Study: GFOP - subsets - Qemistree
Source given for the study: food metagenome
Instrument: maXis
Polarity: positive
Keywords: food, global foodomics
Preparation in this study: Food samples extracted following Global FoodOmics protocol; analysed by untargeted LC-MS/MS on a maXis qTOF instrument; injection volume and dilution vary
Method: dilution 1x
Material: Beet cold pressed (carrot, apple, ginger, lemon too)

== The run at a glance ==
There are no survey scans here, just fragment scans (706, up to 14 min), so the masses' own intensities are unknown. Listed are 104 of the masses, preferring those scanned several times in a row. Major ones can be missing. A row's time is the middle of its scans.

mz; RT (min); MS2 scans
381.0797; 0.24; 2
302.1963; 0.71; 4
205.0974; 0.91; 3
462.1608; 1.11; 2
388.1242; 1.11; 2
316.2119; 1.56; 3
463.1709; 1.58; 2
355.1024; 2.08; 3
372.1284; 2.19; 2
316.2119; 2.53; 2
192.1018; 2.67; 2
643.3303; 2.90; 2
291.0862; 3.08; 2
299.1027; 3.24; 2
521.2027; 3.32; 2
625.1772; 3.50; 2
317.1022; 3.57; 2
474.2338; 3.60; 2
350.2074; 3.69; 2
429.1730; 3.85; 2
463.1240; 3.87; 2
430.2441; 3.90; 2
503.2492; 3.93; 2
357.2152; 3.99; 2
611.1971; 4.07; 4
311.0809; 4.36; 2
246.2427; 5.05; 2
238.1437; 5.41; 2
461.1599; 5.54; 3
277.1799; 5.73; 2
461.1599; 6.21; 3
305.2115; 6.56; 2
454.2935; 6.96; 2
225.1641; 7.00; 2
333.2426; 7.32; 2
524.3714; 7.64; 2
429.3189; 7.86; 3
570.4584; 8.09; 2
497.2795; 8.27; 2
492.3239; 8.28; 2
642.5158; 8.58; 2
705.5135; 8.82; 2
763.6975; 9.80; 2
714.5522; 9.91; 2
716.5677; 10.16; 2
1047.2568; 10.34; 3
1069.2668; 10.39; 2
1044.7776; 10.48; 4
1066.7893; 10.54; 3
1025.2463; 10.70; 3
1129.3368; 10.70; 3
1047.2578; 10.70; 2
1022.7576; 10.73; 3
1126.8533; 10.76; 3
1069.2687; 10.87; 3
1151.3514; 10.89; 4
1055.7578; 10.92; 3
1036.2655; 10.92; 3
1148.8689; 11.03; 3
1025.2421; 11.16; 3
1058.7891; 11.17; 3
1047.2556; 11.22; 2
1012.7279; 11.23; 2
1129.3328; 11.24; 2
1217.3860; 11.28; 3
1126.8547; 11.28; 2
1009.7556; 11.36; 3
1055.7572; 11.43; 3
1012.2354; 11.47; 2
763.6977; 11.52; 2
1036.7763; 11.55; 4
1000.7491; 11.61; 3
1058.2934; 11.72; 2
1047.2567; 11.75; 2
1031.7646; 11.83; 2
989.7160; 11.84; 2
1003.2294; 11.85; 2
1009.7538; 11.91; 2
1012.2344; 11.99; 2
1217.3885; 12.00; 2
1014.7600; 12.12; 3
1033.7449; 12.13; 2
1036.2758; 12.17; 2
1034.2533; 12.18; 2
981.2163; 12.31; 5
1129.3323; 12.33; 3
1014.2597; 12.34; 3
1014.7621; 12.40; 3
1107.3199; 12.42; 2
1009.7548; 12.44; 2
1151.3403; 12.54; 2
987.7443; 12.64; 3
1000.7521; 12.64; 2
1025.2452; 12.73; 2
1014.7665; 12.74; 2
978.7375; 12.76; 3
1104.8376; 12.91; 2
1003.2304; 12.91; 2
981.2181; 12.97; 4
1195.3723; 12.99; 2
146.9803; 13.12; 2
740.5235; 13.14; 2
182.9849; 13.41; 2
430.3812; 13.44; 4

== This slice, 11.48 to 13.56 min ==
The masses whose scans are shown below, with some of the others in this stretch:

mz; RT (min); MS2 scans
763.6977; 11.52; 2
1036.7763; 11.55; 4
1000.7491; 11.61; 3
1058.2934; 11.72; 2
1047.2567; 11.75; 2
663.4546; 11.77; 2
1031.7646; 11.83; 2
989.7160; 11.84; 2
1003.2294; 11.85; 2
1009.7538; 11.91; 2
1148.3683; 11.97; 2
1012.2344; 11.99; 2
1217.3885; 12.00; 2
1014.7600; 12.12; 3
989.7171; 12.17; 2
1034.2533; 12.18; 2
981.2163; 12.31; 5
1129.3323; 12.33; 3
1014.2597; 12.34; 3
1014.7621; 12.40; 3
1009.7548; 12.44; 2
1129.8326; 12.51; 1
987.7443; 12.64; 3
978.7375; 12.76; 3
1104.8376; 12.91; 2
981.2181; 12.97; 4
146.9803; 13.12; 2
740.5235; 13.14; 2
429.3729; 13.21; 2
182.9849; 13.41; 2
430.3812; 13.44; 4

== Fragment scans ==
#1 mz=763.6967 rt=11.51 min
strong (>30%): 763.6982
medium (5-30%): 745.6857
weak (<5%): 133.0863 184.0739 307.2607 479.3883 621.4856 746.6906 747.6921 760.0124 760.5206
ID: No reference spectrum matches. No confident formula. Neutral losses: H2O to 745.6857. Low-mass fragments fit 133.0863 C6H13O3+.

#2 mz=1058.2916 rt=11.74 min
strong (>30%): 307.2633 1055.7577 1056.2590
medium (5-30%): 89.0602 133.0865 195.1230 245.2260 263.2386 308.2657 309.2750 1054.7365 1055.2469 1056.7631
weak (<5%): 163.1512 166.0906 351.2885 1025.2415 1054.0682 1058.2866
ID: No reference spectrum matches. No confident formula. Low-mass fragments fit 133.0865 C6H13O3+, 89.0602 C4H9O2+.

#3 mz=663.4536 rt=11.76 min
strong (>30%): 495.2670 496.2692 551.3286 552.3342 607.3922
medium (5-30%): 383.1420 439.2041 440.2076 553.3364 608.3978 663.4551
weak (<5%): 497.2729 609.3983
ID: Neutral formula C42H63O4P ([M+H]+); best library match Tris(2,4-di-tert-butylphenyl)phosphate, SMILES CC(C)(C)c1ccc(OP(=O)(Oc2ccc(C(C)(C)C)cc2C(C)(C)C)Oc2ccc(C(C)(C)C)cc2C(C)(C)C)c(C(C)(C)C)c1. Belongs to Organic phosphoric acids and derivatives.
Fragment ions: m/z 383.1420 C22H24O4P+ | m/z 439.2041 C26H32O4P+ | m/z 495.2670 C30H40O4P+ | m/z 551.3286 C34H48O4P+ | m/z 607.3922 C38H56O4P+ | m/z 663.4551 precursor

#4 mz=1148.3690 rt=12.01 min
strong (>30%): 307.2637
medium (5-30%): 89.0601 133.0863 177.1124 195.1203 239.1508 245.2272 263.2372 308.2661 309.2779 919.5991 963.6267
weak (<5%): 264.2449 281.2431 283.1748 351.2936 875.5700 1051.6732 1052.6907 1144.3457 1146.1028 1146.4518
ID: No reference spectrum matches. No confident formula. Low-mass fragments fit 133.0863 C6H13O3+, 89.0601 C4H9O2+.

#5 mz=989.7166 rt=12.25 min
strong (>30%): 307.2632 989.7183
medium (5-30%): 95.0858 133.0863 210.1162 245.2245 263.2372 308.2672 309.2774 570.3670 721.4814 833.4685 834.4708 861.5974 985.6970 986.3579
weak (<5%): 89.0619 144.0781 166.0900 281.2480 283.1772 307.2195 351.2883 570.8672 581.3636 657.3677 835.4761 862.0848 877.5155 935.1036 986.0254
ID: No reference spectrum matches. No confident formula. Low-mass fragments fit 133.0863 C6H13O3+, 95.0858 C7H11+.

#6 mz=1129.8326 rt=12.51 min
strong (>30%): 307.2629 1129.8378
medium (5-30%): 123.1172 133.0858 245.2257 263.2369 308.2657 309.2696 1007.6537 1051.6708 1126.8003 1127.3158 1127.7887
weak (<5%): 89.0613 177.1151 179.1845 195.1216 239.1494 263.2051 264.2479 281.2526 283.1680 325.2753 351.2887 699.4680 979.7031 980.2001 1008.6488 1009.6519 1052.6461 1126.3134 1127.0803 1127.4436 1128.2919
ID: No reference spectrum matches. No confident formula. Low-mass fragments fit 133.0858 C6H13O3+, 123.1172 C9H15+.

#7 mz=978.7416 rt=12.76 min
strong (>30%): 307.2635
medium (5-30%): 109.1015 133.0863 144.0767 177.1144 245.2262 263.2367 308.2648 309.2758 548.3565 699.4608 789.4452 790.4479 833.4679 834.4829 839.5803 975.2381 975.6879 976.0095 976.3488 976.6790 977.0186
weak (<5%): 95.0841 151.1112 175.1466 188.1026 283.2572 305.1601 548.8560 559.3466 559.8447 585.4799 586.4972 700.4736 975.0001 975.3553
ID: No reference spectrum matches. No confident formula. Low-mass fragments fit 144.0767 C5H10N3O2+, 133.0863 C6H13O3+, 109.1015 C8H13+.

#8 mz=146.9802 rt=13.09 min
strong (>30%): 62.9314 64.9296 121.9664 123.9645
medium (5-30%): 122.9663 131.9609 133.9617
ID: Reads as inorganic or metal-containing ion. (p = 0.80)

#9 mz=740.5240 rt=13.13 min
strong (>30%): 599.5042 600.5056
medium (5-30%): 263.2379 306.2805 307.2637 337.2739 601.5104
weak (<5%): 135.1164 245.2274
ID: Lipid: PE 36:4 (C41H74NO8P, [M+H]+).
Fragment ions: m/z 263.2379 C18H31O+ | m/z 306.2805 C20H36NO+ | m/z 307.2637 C20H35O2+ | m/z 337.2739 C21H37O3+ | m/z 599.5042 C39H67O4+

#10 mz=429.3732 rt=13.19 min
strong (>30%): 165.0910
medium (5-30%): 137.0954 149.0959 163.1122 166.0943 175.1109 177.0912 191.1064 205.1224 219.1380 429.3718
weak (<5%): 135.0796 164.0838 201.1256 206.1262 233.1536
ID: Likely formula C29H48O2 ([M+H]+, ion C29H49O2+). (p = 0.74). Likely class: Prenol lipids.
Fragment ions: m/z 135.0796 C9H11O+ | m/z 137.0954 C9H13O+ | m/z 149.0959 C10H13O+ | m/z 163.1122 C11H15O+ | m/z 165.0910 C10H13O2+ | m/z 175.1109 C12H15O+ | m/z 177.0912 C11H13O2+ | m/z 191.1064 C12H15O2+ | m/z 205.1224 C13H17O2+ | m/z 219.1380 C14H19O2+ | m/z 233.1536 C15H21O2+ | m/z 429.3718 precursor

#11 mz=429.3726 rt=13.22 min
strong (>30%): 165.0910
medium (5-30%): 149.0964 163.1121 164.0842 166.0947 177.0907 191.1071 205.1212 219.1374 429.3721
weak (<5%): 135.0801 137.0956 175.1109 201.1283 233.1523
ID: The ion is C29H49O2+. (p = 0.96).
Fragment ions: m/z 137.0956 C9H13O+ | m/z 149.0964 C10H13O+ | m/z 163.1121 C11H15O+ | m/z 165.0910 C10H13O2+ | m/z 177.0907 C11H13O2+ | m/z 191.1071 C12H15O2+ | m/z 219.1374 C14H19O2+ | m/z 429.3721 precursor

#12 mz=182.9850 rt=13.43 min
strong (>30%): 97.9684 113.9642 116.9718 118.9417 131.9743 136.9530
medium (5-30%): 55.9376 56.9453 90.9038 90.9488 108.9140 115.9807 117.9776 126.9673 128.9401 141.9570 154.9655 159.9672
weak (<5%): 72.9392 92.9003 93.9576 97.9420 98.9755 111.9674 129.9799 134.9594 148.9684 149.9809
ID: Reads as inorganic or metal-containing ion. (p = 0.80)

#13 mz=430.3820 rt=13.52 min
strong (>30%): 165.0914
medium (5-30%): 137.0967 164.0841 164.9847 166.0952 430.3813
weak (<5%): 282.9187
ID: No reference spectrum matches. No confident formula. Low-mass fragments fit 165.0914 C10H13O2+, 137.0967 C9H13O+.

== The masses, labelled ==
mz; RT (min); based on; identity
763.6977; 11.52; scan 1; not assigned
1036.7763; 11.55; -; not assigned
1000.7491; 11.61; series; likely an ethoxylated polymer, in a series with steps of C2H4O
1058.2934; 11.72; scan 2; not assigned
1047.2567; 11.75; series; likely an ethoxylated polymer, in a series with steps of C2H4O
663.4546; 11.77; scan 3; putatively Tris(2,4-di-tert-butylphenyl)phosphate, C42H63O4P [M+H]+, usually a lab contaminant
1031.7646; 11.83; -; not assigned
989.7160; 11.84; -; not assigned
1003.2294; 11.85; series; likely an ethoxylated polymer, in a series with steps of C2H4O
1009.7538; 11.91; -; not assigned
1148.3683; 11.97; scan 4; not assigned
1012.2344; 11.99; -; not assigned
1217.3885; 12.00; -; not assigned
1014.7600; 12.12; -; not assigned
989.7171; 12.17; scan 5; not assigned
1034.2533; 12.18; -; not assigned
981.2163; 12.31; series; likely an ethoxylated polymer, in a series with steps of C2H4O
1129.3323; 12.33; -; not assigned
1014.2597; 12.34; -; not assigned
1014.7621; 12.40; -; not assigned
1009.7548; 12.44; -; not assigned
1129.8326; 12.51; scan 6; not assigned
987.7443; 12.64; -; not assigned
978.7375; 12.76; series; likely an ethoxylated polymer, in a series with steps of C2H4O
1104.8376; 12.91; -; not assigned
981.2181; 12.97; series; likely an ethoxylated polymer, in a series with steps of C2H4O
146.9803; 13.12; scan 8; probably an inorganic or metal-containing ion
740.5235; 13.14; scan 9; PE 36:4, C41H74NO8P [M+H]+
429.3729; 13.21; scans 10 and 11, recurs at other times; probably C29H48O2 [M+H]+ (perhaps background, or a peak's tail)
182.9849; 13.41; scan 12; probably an inorganic or metal-containing ion
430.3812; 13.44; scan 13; not assigned